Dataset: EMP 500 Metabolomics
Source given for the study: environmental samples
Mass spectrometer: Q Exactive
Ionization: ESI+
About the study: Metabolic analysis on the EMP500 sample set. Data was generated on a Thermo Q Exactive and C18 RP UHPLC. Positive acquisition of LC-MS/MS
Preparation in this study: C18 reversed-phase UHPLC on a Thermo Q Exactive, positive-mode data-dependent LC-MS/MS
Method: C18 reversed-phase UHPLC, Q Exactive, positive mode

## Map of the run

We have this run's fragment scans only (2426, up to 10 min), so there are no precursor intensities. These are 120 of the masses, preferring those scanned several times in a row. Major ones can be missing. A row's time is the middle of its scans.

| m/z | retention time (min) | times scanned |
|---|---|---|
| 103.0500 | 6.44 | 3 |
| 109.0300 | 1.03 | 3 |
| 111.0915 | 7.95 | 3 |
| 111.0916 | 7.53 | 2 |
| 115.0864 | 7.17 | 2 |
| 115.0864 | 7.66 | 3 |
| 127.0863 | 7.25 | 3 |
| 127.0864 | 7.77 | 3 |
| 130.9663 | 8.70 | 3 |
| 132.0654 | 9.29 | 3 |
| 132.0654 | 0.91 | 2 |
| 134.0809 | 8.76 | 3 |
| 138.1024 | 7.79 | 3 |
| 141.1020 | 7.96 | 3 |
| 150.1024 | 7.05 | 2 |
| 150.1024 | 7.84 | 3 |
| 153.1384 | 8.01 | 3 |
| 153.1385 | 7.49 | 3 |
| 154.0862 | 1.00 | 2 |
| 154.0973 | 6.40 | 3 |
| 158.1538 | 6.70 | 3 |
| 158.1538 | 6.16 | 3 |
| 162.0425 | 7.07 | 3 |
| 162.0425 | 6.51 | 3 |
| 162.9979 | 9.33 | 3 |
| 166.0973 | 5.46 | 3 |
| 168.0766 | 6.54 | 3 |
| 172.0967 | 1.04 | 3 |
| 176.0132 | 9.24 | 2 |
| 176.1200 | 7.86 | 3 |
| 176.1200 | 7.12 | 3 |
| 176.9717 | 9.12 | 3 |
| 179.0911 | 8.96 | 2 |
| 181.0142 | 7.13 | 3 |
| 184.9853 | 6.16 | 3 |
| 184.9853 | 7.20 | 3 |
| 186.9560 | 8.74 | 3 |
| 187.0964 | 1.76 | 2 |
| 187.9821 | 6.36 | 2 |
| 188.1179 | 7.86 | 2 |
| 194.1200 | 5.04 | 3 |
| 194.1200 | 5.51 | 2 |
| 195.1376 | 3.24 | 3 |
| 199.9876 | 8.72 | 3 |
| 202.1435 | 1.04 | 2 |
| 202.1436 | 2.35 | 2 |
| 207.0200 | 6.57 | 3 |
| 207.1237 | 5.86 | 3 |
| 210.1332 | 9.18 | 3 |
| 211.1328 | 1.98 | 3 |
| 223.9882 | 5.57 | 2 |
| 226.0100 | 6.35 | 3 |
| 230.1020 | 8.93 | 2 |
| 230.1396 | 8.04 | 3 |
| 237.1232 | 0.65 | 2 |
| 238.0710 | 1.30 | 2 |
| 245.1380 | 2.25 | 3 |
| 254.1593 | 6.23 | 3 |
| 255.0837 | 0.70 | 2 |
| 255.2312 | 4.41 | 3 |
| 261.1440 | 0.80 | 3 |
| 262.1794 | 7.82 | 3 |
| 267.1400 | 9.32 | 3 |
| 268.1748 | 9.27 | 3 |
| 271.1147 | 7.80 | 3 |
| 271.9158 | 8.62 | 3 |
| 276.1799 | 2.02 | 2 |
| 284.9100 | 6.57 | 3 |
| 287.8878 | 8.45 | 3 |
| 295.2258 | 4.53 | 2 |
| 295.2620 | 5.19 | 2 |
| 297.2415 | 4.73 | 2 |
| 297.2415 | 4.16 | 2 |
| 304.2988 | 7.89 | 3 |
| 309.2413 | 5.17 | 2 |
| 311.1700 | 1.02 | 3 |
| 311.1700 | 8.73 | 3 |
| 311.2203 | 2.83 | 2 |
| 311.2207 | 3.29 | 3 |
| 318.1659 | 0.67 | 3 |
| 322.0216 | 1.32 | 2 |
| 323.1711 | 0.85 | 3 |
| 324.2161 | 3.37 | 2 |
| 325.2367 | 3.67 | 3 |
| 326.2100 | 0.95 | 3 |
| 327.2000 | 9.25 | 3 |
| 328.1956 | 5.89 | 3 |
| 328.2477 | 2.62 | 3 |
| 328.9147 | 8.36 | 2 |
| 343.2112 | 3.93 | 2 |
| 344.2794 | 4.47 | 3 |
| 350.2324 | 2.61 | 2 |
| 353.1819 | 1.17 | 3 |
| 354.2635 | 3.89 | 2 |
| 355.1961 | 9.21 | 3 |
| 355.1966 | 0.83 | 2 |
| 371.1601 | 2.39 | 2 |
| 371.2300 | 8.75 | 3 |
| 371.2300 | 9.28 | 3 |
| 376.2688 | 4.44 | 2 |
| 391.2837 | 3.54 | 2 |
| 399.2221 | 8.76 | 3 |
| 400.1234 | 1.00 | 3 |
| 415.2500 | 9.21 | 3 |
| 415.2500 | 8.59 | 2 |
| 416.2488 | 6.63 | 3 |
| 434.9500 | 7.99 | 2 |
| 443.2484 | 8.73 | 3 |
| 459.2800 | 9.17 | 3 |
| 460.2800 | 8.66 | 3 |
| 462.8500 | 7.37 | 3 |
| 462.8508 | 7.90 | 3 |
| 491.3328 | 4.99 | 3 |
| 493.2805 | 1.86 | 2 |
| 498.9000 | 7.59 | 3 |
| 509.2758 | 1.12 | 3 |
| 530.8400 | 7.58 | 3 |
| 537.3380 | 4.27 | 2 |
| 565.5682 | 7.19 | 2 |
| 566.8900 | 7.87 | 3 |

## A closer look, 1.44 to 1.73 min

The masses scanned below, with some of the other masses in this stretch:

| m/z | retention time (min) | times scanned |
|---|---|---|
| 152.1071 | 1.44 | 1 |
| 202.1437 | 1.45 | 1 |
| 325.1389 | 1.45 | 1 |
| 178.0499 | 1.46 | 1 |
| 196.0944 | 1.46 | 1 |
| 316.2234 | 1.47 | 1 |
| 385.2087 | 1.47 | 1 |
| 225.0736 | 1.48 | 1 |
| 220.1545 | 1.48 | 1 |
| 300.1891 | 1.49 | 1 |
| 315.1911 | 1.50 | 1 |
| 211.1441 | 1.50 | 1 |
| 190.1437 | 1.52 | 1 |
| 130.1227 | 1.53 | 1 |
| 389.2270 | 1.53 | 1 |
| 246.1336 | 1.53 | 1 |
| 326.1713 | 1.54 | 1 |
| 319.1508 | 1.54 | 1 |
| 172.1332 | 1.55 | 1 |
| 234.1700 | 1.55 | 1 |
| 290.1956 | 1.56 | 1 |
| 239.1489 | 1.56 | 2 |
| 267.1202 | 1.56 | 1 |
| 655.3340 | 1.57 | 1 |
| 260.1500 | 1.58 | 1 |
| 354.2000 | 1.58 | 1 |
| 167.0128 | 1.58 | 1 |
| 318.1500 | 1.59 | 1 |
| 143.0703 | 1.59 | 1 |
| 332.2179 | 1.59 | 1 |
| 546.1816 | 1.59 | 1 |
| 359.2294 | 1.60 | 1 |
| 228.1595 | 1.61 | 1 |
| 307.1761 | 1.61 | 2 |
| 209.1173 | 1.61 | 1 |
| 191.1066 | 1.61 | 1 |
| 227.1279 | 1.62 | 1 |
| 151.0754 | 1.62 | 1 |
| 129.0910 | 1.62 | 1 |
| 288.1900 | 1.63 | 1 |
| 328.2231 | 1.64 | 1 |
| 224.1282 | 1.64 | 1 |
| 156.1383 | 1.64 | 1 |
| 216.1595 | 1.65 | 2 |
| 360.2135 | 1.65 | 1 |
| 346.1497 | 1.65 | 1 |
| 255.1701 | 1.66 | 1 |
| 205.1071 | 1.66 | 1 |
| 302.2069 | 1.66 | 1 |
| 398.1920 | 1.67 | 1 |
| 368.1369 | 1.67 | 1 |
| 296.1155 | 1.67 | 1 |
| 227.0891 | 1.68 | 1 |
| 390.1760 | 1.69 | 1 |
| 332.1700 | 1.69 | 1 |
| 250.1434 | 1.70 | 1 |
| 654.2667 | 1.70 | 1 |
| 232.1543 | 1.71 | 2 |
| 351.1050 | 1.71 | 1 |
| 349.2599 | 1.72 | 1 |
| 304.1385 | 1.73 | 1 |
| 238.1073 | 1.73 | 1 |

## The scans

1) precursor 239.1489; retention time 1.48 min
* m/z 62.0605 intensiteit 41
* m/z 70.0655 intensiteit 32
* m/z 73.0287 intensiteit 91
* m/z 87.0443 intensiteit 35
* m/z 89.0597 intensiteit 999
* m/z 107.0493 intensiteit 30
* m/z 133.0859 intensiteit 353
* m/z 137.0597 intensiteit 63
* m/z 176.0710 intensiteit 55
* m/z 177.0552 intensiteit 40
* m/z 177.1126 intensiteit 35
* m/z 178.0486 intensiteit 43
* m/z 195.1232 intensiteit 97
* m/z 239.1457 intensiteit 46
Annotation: Likely pentaethylene glycol, OCCOCCOCCOCCOCCO (C10H22O6, [M+H]+). Estimated probability 0.85. Class: Organooxygen compounds.
Ranked candidates for C10H22O6 [M+H]+:
- pentaethylene glycol, OCCOCCOCCOCCOCCO (85%)
- none of these (15%)
Annotated peaks:
- 73.0287 C3H5O2+
- 89.0597 C4H9O2+ (*CCOCCO)
- 133.0859 C6H13O3+ (*CCOCCOCCO)
- 137.0597 C8H9O2+
- 195.1232 C8H19O5+ (C2H4O lost)

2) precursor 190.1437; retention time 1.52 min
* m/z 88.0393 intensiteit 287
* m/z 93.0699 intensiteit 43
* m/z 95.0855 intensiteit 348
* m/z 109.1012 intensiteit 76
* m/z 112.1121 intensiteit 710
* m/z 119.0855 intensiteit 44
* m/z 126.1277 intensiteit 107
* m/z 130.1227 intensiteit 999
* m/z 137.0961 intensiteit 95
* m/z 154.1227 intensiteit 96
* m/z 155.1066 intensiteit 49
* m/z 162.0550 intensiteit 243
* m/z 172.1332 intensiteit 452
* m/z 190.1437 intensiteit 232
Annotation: C9H20NO3+; most likely C9H19NO3 as [M+H]+. No structure assigned. Estimated probability 0.99. Class: Carboxylic acids and derivatives.
Ranked candidates for C9H19NO3 [M+H]+:
- CCCCCC(O)C(N)CC(=O)O (in silico) (19%)
- CCCCC(O)CC(N)CC(=O)O (in silico) (3%)
- none of these (78%)
Annotated peaks:
- 88.0393 C3H6NO2+ (C6H14O lost)
- 93.0699 C7H9+
- 95.0855 C7H11+
- 109.1012 C8H13+
- 112.1121 C7H14N+ (C2H6O3 lost)
- 119.0855 C9H11+
- 126.1277 C8H16N+ (CH2O2 + H2O lost)
- 130.1227 C7H16NO+ (C2H4O2 lost)
- 137.0961 C9H13O+ (2 H2O + NH3 lost)
- 154.1227 C9H16NO+ (2 H2O lost)
- 155.1066 C9H15O2+ (H2O + NH3 lost)
- 172.1332 C9H18NO2+ (H2O lost)
- 190.1437 C9H20NO3+ precursor

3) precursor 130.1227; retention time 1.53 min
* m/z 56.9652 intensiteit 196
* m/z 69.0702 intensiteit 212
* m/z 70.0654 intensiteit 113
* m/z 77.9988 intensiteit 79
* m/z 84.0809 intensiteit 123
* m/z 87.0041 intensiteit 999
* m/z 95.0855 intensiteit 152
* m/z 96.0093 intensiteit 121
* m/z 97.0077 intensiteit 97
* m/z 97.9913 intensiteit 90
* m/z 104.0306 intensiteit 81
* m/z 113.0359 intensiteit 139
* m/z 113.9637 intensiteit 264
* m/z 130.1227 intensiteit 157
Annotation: C7H16NO+; most likely C7H15NO as [M+H]+. No structure assigned. Some main peaks are unassigned, so the spectrum may be mixed.

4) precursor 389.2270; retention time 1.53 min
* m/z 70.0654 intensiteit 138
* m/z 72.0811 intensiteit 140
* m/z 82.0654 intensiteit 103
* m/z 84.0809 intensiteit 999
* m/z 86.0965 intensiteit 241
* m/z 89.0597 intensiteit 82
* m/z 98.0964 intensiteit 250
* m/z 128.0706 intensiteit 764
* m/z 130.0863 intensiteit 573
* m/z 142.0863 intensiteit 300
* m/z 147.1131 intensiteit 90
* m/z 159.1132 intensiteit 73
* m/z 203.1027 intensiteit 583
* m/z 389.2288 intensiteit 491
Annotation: C18H33N2O7+; most likely C18H32N2O7 as [M+H]+. No structure assigned. Estimated probability 0.95. Class: Carboxylic acids and derivatives.
Annotated peaks:
- 70.0654 C4H8N+
- 72.0811 C4H10N+
- 82.0654 C5H8N+
- 84.0809 C5H10N+
- 86.0965 C5H12N+
- 89.0597 C4H9O2+
- 98.0964 C6H12N+
- 128.0706 C6H10NO2+
- 130.0863 C6H12NO2+
- 142.0863 C7H12NO2+
- 147.1131 C6H15N2O2+
- 159.1132 C7H15N2O2+
- 203.1027 C8H15N2O4+ (C10H18O3 lost)
- 389.2288 C18H33N2O7+ precursor

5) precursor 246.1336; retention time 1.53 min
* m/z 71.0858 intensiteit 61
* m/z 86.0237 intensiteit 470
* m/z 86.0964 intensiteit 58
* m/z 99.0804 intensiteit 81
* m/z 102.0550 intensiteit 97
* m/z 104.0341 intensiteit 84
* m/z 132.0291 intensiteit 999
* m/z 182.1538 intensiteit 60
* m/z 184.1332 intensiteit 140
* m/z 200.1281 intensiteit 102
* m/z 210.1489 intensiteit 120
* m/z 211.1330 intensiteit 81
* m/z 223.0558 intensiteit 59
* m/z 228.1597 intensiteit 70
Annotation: C11H20NO5+; most likely C11H19NO5 as [M+H]+. No structure assigned. Estimated probability 0.94. Class: Carboxylic acids and derivatives.
Ranked candidates for C11H19NO5 [M+H]+:
- CCCCCC(=O)CC(NCC(=O)O)C(=O)O (in silico) (20%)
- none of these (80%)
Annotated peaks:
- 71.0858 C5H11+ (C6H9NO5 lost)
- 86.0237 C3H4NO2+ (C8H16O3 lost)
- 86.0964 C5H12N+ (C6H8O5 lost)
- 99.0804 C6H11O+ (C5H9NO4 lost)
- 102.0550 C4H8NO2+ (C7H12O3 lost)
- 104.0341 C3H6NO3+ (C8H14O2 lost)
- 132.0291 C4H6NO4+ (C7H14O lost)
- 184.1332 C10H18NO2+ (CH2O3 lost)
- 200.1281 C10H18NO3+ (CH2O2 lost)

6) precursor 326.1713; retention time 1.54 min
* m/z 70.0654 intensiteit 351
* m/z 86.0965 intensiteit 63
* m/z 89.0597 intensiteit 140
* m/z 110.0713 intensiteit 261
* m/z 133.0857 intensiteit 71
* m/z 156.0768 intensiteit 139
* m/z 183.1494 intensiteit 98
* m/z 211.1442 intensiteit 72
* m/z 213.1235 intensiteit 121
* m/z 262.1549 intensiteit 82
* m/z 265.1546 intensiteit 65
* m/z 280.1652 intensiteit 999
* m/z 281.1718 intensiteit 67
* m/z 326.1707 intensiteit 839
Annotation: C15H24N3O5+; most likely C15H23N3O5 as [M+H]+. No structure assigned. Estimated probability 0.70.
Annotated peaks:
- 70.0654 C4H8N+
- 86.0965 C5H12N+
- 89.0597 C4H9O2+
- 110.0713 C5H8N3+
- 133.0857 C6H13O3+ (C9H11N3O2 lost)
- 156.0768 C6H10N3O2+ (C9H14O3 lost)
- 183.1494 C10H19N2O+ (C5H5NO4 lost)
- 211.1442 C11H19N2O2+ (C4H5NO3 lost)
- 213.1235 C10H17N2O3+ (C5H7NO2 lost)
- 262.1549 C14H20N3O2+ (CH2O2 + H2O lost)
- 265.1546 C14H21N2O3+ (CH3NO2 lost)
- 280.1652 C14H22N3O3+ (CH2O2 lost)
- 326.1707 C15H24N3O5+ precursor

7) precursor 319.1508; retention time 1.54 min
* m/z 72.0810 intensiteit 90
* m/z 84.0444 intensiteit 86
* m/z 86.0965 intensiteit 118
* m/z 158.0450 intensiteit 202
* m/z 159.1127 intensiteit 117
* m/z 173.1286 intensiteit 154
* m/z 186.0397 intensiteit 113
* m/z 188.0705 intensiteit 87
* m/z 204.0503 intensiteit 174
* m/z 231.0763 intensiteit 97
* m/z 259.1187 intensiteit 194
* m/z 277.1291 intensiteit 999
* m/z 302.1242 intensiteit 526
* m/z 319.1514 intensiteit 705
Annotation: Tentative composition C14H19N6O3+. This scan alone may not settle the call. Estimated probability 0.74.
Annotated peaks:
- 72.0810 C4H10N+
- 84.0444 C4H6NO+
- 86.0965 C5H12N+
- 159.1127 C7H15N2O2+ (C7H4N4O lost)
- 188.0705 C11H10NO2+ (C3H9N5O lost)
- 204.0503 C8H6N5O2+ (C6H13NO lost)
- 231.0763 C12H11N2O3+ (C2H8N4 lost)
- 259.1187 C13H15N4O2+ (CH4N2O lost)
- 277.1291 C13H17N4O3+ (CH2N2 lost)
- 302.1242 C14H16N5O3+ (NH3 lost)
- 319.1514 C14H19N6O3+ precursor

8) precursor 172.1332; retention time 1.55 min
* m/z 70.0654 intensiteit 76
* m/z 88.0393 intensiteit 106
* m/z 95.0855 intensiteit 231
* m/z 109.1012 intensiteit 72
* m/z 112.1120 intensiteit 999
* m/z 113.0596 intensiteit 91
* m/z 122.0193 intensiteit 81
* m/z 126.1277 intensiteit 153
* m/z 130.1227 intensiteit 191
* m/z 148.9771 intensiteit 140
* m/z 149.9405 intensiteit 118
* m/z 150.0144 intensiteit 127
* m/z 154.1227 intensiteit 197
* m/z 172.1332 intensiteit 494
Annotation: Appears at about the same time as scan 2, and together they fit one molecule, C9H19NO3, as [M+H]+ there and [M+H-H2O]+ here. That would make the ion C9H18NO2+.
Annotated peaks:
- 70.0654 C4H8N+ (C5H10O2 lost)
- 88.0393 C3H6NO2+ (C6H12 lost)
- 95.0855 C7H11+ (C2H7NO2 lost)
- 109.1012 C8H13+ (CH5NO2 lost)
- 112.1120 C7H14N+ (C2H4O2 lost)
- 113.0596 C6H9O2+ (C3H9N lost)
- 126.1277 C8H16N+ (CH2O2 lost)
- 130.1227 C7H16NO+ (C2H2O lost)
- 154.1227 C9H16NO+ (H2O lost)
- 172.1332 C9H18NO2+ precursor

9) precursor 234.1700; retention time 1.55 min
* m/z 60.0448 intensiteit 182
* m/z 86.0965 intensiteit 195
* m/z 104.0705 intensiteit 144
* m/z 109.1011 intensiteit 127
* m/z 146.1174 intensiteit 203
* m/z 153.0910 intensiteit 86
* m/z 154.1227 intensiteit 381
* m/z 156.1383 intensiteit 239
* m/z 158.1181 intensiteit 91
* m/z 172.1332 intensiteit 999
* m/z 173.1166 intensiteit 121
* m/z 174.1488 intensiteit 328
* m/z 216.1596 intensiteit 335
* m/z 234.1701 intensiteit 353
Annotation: Composition C11H24NO4+; not identified further. Estimated probability 0.99.
Annotated peaks:
- 60.0448 C2H6NO+ (C9H18O3 lost)
- 86.0965 C5H12N+ (C6H12O4 lost)
- 104.0705 C4H10NO2+ (C7H14O2 lost)
- 109.1011 C8H13+
- 146.1174 C7H16NO2+ (C4H8O2 lost)
- 153.0910 C9H13O2+
- 154.1227 C9H16NO+
- 156.1383 C9H18NO+ (C2H6O3 lost)
- 158.1181 C8H16NO2+ (C3H8O2 lost)
- 172.1332 C9H18NO2+ (C2H6O2 lost)
- 173.1166 C9H17O3+ (C2H7NO lost)
- 174.1488 C9H20NO2+ (C2H4O2 lost)
- 216.1596 C11H22NO3+ (H2O lost)
- 234.1701 C11H24NO4+ precursor

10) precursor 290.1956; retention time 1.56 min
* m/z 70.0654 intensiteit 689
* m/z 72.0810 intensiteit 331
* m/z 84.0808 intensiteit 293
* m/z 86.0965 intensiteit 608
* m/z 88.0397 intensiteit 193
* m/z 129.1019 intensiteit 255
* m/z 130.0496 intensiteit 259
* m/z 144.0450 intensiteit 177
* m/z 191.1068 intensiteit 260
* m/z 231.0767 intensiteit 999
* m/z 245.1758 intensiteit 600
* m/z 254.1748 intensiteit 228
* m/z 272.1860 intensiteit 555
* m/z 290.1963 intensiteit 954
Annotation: Tentative composition C14H28NO5+. Estimated probability 0.55.
Annotated peaks:
- 70.0654 C4H8N+
- 72.0810 C4H10N+
- 84.0808 C5H10N+
- 86.0965 C5H12N+
- 88.0397 C3H6NO2+
- 130.0496 C5H8NO3+ (C9H20O2 lost)
- 191.1068 C12H15O2+
- 245.1758 C13H25O4+ (CH3NO lost)
- 254.1748 C14H24NO3+ (2 H2O lost)
- 272.1860 C14H26NO4+ (H2O lost)
- 290.1963 C14H28NO5+ precursor

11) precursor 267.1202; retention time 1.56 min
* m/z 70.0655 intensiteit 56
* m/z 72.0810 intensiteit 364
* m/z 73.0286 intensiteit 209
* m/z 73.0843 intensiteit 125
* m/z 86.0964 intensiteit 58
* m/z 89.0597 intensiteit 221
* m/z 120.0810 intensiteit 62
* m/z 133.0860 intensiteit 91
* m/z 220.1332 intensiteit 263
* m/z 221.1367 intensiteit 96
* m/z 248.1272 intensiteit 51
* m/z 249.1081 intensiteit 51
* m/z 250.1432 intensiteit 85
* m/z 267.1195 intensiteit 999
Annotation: Low-mass fragments fit 133.0860 C6H13O3+, 120.0810 C8H10N+, 89.0597 C4H9O2+, 86.0964 C5H12N+, 73.0286 C3H5O2+, 72.0810 C4H10N+, 70.0655 C4H8N+. Commonly read as 133.0860 (polyethylene glycol unit), 120.0810 (phenylalanine immonium), 89.0597 (polyethylene glycol unit), though other structures fit.

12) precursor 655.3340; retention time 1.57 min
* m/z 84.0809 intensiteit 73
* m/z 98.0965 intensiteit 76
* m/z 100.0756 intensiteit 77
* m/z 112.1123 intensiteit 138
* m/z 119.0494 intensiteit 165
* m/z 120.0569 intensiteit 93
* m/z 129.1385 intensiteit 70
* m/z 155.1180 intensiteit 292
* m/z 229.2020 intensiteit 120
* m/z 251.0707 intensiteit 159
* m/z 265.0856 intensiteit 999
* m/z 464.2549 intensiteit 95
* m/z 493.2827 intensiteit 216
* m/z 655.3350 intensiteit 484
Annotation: Mass differences fit C6H10O5 to 493.2827. Low-mass fragments fit 155.1180 C8H15N2O+, 129.1385 C7H17N2+, 112.1123 C7H14N+, 98.0965 C6H12N+, 84.0809 C5H10N+.

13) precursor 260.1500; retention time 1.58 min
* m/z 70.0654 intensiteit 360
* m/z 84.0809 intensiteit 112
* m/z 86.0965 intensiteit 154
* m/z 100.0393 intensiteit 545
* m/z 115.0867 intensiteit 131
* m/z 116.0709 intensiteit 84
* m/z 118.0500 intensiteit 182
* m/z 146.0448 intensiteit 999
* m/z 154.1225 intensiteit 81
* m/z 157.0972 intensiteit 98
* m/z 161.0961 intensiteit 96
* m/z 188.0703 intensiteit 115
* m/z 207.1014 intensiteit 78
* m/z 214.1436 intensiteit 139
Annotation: C12H22NO5+; most likely C12H21NO5 as [M+H]+. No structure assigned. Estimated probability 0.92. Class: Carboxylic acids and derivatives.
Annotated peaks:
- 70.0654 C4H8N+ (C8H14O5 lost)
- 84.0809 C5H10N+ (C7H12O5 lost)
- 86.0965 C5H12N+ (C7H10O5 lost)
- 100.0393 C4H6NO2+ (C8H16O3 lost)
- 116.0709 C5H10NO2+ (C7H12O3 lost)
- 118.0500 C4H8NO3+ (C8H14O2 lost)
- 146.0448 C5H8NO4+ (C7H14O lost)
- 154.1225 C9H16NO+ (C3H6O4 lost)
- 161.0961 C11H13O+
- 207.1014 C12H15O3+ (2 H2O + NH3 lost)
- 214.1436 C11H20NO3+ (CH2O2 lost)

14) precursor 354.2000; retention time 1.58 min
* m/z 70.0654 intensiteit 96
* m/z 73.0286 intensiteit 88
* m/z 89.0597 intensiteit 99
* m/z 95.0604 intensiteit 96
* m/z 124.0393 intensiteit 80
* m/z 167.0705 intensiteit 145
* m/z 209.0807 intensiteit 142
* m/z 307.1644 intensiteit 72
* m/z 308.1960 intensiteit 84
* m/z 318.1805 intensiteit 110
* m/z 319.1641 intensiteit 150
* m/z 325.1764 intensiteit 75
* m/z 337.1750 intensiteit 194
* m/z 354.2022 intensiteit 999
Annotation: [M+Na]+ of C15H29N3O5; a weak lead is Val-Thr-Ile, CCC(C)C(NC(=O)C(NC(=O)C(N)C(C)C)C(C)O)C(=O)O or something close to it. Another ion of the same compound would help confirm this. Estimated probability 0.52.
Annotated peaks:
- 70.0654 C4H8N+
- 73.0286 C3H5O2+
- 89.0597 C4H9O2+
- 95.0604 C5H7N2+
- 124.0393 C6H6NO2+
- 167.0705 C9H11O3+
- 307.1644 C14H24N2NaO4+ (CH5NO lost)
- 308.1960 C14H27N3NaO3+ (CH2O2 lost)
- 337.1750 C15H26N2NaO5+ (NH3 lost)
- 354.2022 C15H29N3NaO5+ precursor

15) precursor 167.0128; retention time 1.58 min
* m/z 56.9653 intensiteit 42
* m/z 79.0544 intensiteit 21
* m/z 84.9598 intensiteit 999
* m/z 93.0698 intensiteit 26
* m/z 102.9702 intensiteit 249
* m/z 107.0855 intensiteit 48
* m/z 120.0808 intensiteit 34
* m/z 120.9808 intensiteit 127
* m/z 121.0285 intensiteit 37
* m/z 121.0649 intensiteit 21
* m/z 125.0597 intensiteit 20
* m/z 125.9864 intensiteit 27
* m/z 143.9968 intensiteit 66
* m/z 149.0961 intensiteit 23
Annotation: Reads as inorganic or metal-containing ion. Estimated probability 0.80.

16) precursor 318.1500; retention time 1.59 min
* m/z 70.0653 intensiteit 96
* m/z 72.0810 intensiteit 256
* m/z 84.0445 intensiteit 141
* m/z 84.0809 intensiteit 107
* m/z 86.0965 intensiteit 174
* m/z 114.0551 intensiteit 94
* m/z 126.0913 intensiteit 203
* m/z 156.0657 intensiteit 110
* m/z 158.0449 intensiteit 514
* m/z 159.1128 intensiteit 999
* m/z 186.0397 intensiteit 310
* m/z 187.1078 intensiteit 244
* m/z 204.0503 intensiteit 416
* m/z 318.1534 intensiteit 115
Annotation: Low-mass fragments fit 156.0657 C7H10NO3+, 114.0551 C5H8NO2+, 86.0965 C5H12N+, 84.0809 C5H10N+, 84.0445 C4H6NO+, 72.0810 C4H10N+, 70.0653 C4H8N+. Commonly read as 86.0965 (leucine or isoleucine immonium), though other structures fit.

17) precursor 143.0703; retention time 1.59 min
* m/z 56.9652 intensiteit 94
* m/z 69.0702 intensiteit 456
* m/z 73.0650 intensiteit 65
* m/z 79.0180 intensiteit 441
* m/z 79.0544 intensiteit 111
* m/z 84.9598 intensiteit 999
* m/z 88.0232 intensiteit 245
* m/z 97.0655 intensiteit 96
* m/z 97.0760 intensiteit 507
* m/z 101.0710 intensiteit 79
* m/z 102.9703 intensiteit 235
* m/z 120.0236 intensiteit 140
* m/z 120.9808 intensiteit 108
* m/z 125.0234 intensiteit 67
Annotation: Composition C7H11O3+; not identified further. This scan alone may not settle the call. Some main peaks are unassigned, so the spectrum may be mixed.

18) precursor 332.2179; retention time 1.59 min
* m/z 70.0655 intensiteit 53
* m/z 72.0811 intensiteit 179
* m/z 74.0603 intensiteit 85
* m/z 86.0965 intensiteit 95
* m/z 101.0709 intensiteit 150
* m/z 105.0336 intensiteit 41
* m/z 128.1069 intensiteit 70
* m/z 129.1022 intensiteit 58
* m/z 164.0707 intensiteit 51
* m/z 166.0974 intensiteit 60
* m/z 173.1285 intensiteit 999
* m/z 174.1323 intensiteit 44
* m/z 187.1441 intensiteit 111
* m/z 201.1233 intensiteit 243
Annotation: Comes out with scan 14, and together they fit one molecule, C15H29N3O5, as [M+Na]+ there and [M+H]+ here. So this ion is probably C15H30N3O5+.
Ranked candidates for C15H29N3O5 [M+H]+:
- Thr-Val-Leu, CC(C)CC(NC(=O)C(NC(=O)C(N)C(C)O)C(C)C)C(=O)O (20%)
- Thr-Val-Ile, CCC(C)C(NC(=O)C(NC(=O)C(N)C(C)O)C(C)C)C(=O)O (14%)
- none of these (66%)
Annotated peaks:
- 70.0655 C4H8N+
- 72.0811 C4H10N+
- 74.0603 C3H8NO+
- 86.0965 C5H12N+
- 101.0709 C4H9N2O+
- 105.0336 C7H5O+
- 128.1069 C7H14NO+
- 129.1022 C6H13N2O+
- 164.0707 C9H10NO2+
- 166.0974 C8H12N3O+
- 173.1285 C8H17N2O2+ (C7H13NO3 lost)
- 187.1441 C9H19N2O2+ (C6H11NO3 lost)
- 201.1233 C9H17N2O3+ (C6H13NO2 lost)

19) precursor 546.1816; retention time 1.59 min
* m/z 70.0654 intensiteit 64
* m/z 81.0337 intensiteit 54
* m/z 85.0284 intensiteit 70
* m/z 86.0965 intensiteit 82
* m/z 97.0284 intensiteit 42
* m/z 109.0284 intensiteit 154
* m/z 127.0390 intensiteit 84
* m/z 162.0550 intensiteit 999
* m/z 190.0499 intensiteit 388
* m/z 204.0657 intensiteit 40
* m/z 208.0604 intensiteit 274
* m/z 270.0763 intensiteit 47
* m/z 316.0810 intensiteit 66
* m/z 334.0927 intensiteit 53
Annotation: Tentative composition C23H32NO14+. Estimated probability 0.53.
Annotated peaks:
- 70.0654 C4H8N+
- 81.0337 C5H5O+
- 85.0284 C4H5O2+
- 86.0965 C5H12N+
- 97.0284 C5H5O2+
- 109.0284 C6H5O2+
- 127.0390 C6H7O3+
- 162.0550 C9H8NO2+
- 190.0499 C10H8NO3+
- 208.0604 C10H10NO4+
- 270.0763 C15H12NO4+
- 334.0927 C16H16NO7+

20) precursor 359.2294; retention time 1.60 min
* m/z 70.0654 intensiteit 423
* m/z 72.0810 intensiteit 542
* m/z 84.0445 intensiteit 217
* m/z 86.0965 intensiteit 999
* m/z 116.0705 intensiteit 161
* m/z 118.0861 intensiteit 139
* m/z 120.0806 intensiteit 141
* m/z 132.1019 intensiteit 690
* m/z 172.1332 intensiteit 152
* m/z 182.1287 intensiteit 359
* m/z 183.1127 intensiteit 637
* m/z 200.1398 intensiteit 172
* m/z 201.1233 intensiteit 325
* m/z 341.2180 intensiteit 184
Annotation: [M+H]+ of C16H30N4O5; a weak lead is Gln-Val-Leu, CC(C)CC(NC(=O)C(NC(=O)C(N)CCC(N)=O)C(C)C)C(=O)O or something close to it. Estimated probability 0.51.
Ranked candidates for C16H30N4O5 [M+H]+:
- Gln-Val-Leu, CC(C)CC(NC(=O)C(NC(=O)C(N)CCC(N)=O)C(C)C)C(=O)O (33%)
- Gln-Val-Ile, CCC(C)C(NC(=O)C(NC(=O)C(N)CCC(N)=O)C(C)C)C(=O)O (12%)
- none of these (55%)
Annotated peaks:
- 70.0654 C4H8N+
- 72.0810 C4H10N+
- 84.0445 C4H6NO+
- 86.0965 C5H12N+
- 116.0705 C5H10NO2+
- 118.0861 C5H12NO2+
- 120.0806 C8H10N+
- 132.1019 C6H14NO2+
- 172.1332 C9H18NO2+ (C7H13N3O3 lost)
- 182.1287 C9H16N3O+ (C7H15NO4 lost)
- 183.1127 C9H15N2O2+ (C7H16N2O3 lost)
- 200.1398 C9H18N3O2+ (C7H13NO3 lost)
- 201.1233 C9H17N2O3+ (C7H14N2O2 lost)
- 341.2180 C16H29N4O4+ (H2O lost)

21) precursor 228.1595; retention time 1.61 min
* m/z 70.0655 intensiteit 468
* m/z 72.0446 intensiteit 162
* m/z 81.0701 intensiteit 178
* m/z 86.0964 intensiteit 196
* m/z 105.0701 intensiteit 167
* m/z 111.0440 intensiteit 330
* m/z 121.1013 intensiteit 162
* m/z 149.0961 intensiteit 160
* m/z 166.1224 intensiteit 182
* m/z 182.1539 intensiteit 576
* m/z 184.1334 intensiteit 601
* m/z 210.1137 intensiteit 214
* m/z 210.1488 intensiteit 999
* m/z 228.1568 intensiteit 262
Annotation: Composition C12H22NO3+; not identified further. Estimated probability 0.98.
Annotated peaks:
- 70.0655 C4H8N+ (C8H14O3 lost)
- 72.0446 C3H6NO+ (C9H16O2 lost)
- 81.0701 C6H9+ (C6H13NO3 lost)
- 86.0964 C5H12N+ (C7H10O3 lost)
- 105.0701 C8H9+
- 111.0440 C6H7O2+ (C6H15NO lost)
- 121.1013 C9H13+ (C3H9NO3 lost)
- 149.0961 C10H13O+
- 166.1224 C10H16NO+ (C2H6O2 lost)
- 182.1539 C11H20NO+ (CH2O2 lost)
- 184.1334 C10H18NO2+ (C2H4O lost)
- 210.1488 C12H20NO2+ (H2O lost)
- 228.1568 C12H22NO3+ precursor

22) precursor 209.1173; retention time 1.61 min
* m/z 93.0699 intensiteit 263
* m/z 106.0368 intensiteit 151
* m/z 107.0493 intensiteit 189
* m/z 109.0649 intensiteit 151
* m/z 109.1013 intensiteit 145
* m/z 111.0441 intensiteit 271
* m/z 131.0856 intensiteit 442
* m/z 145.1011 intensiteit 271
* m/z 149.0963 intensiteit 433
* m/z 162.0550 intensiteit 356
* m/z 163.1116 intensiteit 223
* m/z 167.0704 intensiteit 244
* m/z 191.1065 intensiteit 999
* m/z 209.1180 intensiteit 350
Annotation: Composition C12H17O3+; not identified further. Estimated probability 1.00.
Annotated peaks:
- 93.0699 C7H9+ (C5H8O3 lost)
- 107.0493 C7H7O+ (C5H10O2 lost)
- 109.0649 C7H9O+ (C5H8O2 lost)
- 109.1013 C8H13+ (C4H4O3 lost)
- 111.0441 C6H7O2+ (C6H10O lost)
- 131.0856 C10H11+ (C2H6O3 lost)
- 145.1011 C11H13+ (CH2O2 + H2O lost)
- 149.0963 C10H13O+ (C2H4O2 lost)
- 163.1116 C11H15O+ (CH2O2 lost)
- 167.0704 C9H11O3+ (C3H6 lost)
- 191.1065 C12H15O2+ (H2O lost)
- 209.1180 C12H17O3+ precursor

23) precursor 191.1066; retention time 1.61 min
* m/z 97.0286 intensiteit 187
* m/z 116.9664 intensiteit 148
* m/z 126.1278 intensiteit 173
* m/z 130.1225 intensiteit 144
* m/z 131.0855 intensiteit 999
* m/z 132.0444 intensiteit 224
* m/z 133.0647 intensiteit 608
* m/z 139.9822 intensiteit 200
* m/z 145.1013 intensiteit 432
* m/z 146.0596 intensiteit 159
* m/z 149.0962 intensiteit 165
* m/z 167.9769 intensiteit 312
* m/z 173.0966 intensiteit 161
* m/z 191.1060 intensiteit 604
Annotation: Composition C12H15O2+; not identified further. Estimated probability 0.99.
Annotated peaks:
- 97.0286 C5H5O2+ (C7H10 lost)
- 131.0855 C10H11+ (C2H4O2 lost)
- 133.0647 C9H9O+ (C3H6O lost)
- 145.1013 C11H13+ (CH2O2 lost)
- 149.0962 C10H13O+ (C2H2O lost)
- 173.0966 C12H13O+ (H2O lost)
- 191.1060 C12H15O2+ precursor

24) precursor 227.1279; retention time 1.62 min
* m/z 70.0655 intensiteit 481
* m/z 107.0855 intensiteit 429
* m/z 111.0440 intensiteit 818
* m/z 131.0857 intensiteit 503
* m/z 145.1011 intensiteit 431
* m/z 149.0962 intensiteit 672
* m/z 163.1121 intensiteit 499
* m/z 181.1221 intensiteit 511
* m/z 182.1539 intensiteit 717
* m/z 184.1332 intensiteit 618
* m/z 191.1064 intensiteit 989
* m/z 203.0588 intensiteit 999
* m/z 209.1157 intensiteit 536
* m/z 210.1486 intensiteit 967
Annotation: Mass differences fit 2 H2O to 191.1064, CH2O2 to 181.1221, CH2O2 + H2O to 163.1121. Low-mass fragments fit 163.1121 C11H15O+, 149.0962 C10H13O+, 107.0855 C8H11+, 70.0655 C4H8N+. Commonly read as 70.0655 (proline immonium), though other structures fit.

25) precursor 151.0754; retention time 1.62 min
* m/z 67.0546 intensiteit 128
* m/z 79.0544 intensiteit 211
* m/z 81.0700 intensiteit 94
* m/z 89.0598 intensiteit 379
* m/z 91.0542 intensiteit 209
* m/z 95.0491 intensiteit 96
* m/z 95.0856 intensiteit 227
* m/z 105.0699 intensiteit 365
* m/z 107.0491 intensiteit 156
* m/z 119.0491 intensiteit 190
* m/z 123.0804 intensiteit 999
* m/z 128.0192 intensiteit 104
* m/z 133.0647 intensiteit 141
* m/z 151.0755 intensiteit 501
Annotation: Composition C9H11O2+; not identified further. Estimated probability 1.00.
Annotated peaks:
- 67.0546 C5H7+ (C4H4O2 lost)
- 79.0544 C6H7+ (C3H4O2 lost)
- 81.0700 C6H9+ (C3H2O2 lost)
- 91.0542 C7H7+ (C2H4O2 lost)
- 95.0491 C6H7O+ (C3H4O lost)
- 95.0856 C7H11+ (C2O2 lost)
- 105.0699 C8H9+ (CH2O2 lost)
- 107.0491 C7H7O+ (C2H4O lost)
- 119.0491 C8H7O+ (CH4O lost)
- 123.0804 C8H11O+ (CO lost)
- 133.0647 C9H9O+ (H2O lost)
- 151.0755 C9H11O2+ precursor

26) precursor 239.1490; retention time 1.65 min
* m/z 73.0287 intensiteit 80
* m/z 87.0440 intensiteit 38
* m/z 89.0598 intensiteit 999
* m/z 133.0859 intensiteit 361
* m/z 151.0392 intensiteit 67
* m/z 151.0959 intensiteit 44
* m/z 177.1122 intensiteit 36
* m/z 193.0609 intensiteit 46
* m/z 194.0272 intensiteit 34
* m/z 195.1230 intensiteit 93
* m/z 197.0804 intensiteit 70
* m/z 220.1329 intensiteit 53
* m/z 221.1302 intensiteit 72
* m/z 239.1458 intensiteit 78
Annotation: Likely pentaethylene glycol, OCCOCCOCCOCCOCCO (C10H22O6, [M+H]+). Estimated probability 0.76. Class: Organooxygen compounds.
Ranked candidates for C10H22O6 [M+H]+:
- pentaethylene glycol, OCCOCCOCCOCCOCCO (76%)
- none of these (24%)
Annotated peaks:
- 73.0287 C3H5O2+
- 89.0598 C4H9O2+ (*CCOCCO)
- 133.0859 C6H13O3+ (*CCOCCOCCO)
- 151.0959 C6H15O4+ (*OCCOCCOCCO)
- 195.1230 C8H19O5+ (C2H4O lost)

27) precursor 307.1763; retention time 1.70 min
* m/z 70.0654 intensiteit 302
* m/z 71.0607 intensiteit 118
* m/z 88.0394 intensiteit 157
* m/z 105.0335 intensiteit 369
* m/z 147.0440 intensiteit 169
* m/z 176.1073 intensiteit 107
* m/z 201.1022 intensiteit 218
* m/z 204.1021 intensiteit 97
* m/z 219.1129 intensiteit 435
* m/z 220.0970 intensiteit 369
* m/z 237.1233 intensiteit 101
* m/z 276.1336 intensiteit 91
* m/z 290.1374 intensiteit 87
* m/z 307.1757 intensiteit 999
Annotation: Tentatively CN=C(NC)NCCCC(NC(=O)c1ccccc1)C(=O)O (C15H22N4O3, [M+H]+). Estimated probability 0.57.
Ranked candidates for C15H22N4O3 [M+H]+:
- CN=C(NC)NCCCC(NC(=O)c1ccccc1)C(=O)O (57%)
- none of these (43%)
Annotated peaks:
- 70.0654 C4H8N+
- 71.0607 C3H7N2+
- 88.0394 C3H6NO2+
- 105.0335 C7H5O+
- 147.0440 C9H7O2+ (C6H16N4O lost)
- 176.1073 C11H14NO+ (C4H9N3O2 lost)
- 201.1022 C12H13N2O+ (C3H10N2O2 lost)
- 204.1021 C12H14NO2+ (C3H9N3O lost)
- 219.1129 C12H15N2O2+ (C3H8N2O lost)
- 220.0970 C12H14NO3+ (C3H9N3 lost)
- 237.1233 C12H17N2O3+ (C3H6N2 lost)
- 276.1336 C14H18N3O3+ (CH5N lost)
- 307.1757 C15H23N4O3+ precursor

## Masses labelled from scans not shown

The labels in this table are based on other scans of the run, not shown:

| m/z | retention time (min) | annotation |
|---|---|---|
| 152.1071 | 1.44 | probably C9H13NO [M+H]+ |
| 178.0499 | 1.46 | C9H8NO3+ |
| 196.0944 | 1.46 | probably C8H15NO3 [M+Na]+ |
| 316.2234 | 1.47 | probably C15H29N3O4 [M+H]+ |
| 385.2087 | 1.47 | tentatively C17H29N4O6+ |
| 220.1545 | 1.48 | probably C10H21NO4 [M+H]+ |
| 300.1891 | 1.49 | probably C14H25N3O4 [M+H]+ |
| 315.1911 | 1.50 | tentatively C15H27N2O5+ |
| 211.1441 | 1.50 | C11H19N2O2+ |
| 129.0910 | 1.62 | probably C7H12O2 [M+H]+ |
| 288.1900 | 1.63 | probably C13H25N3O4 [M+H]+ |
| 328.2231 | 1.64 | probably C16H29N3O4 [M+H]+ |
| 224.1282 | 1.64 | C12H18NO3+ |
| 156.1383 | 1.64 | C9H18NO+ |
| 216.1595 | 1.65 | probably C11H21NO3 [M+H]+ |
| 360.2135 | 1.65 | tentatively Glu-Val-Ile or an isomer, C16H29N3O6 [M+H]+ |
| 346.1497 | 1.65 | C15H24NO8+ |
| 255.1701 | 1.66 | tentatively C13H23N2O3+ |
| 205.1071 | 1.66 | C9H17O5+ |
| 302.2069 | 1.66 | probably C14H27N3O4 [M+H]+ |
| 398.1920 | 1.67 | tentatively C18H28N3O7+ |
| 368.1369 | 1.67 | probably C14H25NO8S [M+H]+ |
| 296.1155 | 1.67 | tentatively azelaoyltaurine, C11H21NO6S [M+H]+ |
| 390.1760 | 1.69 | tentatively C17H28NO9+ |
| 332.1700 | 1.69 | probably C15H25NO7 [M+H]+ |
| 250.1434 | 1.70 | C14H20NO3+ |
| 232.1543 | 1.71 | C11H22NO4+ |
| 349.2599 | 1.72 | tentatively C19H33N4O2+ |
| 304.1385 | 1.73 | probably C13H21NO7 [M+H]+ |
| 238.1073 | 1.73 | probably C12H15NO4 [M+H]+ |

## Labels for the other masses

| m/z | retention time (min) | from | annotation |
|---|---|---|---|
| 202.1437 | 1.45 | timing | probably [M+H-H2O]+ of the molecule that gives 220.1545 (C10H21NO4) |
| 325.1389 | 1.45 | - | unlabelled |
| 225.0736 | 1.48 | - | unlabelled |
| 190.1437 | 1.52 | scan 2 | probably C9H19NO3 [M+H]+ |
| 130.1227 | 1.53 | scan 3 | probably C7H15NO [M+H]+ (the spectrum may be mixed) |
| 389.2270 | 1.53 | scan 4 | probably C18H32N2O7 [M+H]+ |
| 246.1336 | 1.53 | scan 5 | probably C11H19NO5 [M+H]+ |
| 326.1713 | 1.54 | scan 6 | probably C15H23N3O5 [M+H]+ |
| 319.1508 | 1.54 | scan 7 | tentatively C14H19N6O3+ |
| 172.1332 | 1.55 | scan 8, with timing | probably [M+H-H2O]+ of the molecule that gives 190.1437 (C9H19NO3) |
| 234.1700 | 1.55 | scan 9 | C11H24NO4+ |
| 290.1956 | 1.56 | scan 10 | tentatively C14H28NO5+ |
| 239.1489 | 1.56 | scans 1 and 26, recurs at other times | likely pentaethylene glycol, C10H22O6 [M+H]+, usually a lab contaminant (perhaps background, or a peak's tail) |
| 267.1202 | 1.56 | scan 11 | unlabelled |
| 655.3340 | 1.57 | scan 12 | unlabelled |
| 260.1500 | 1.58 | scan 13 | probably C12H21NO5 [M+H]+ |
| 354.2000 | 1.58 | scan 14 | tentatively Val-Thr-Ile or an isomer, C15H29N3O5 [M+Na]+ |
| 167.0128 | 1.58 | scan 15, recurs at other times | probably an inorganic or metal-containing ion (perhaps background, or a peak's tail) |
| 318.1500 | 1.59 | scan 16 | unlabelled |
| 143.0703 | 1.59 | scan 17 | probably C7H11O3+ (the spectrum may be mixed) |
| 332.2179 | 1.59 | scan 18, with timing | probably [M+H]+ of the molecule that gives 354.2000 (tentatively Val-Thr-Ile or an isomer) |
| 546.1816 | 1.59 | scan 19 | tentatively C23H32NO14+ |
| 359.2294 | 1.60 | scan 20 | tentatively Gln-Val-Leu or an isomer, C16H30N4O5 [M+H]+ |
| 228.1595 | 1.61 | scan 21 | C12H22NO3+ |
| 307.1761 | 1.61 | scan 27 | tentatively CN=C(NC)NCCCC(NC(=O)c1ccccc1)C(=O)O, C15H22N4O3 [M+H]+ |
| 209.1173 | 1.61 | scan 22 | C12H17O3+ |
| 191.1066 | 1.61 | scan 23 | C12H15O2+ |
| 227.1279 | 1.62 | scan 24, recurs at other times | unlabelled (perhaps background, or a peak's tail) |
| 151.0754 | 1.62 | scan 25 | C9H11O2+ |
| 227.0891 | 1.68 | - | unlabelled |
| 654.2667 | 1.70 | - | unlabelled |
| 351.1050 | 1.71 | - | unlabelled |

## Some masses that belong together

- At 1.48 min, 2 masses probably come from one molecule, C10H21NO4: 220.1545 [M+H]+ and 202.1437 [M+H-H2O]+.
- At 1.52 min, 2 masses probably come from one molecule, C9H19NO3: 190.1437 [M+H]+ and 172.1332 [M+H-H2O]+.
- At 1.58 min, 2 masses probably come from one molecule, tentatively Val-Thr-Ile or an isomer (C15H29N3O5): 354.2000 [M+Na]+ and 332.2179 [M+H]+.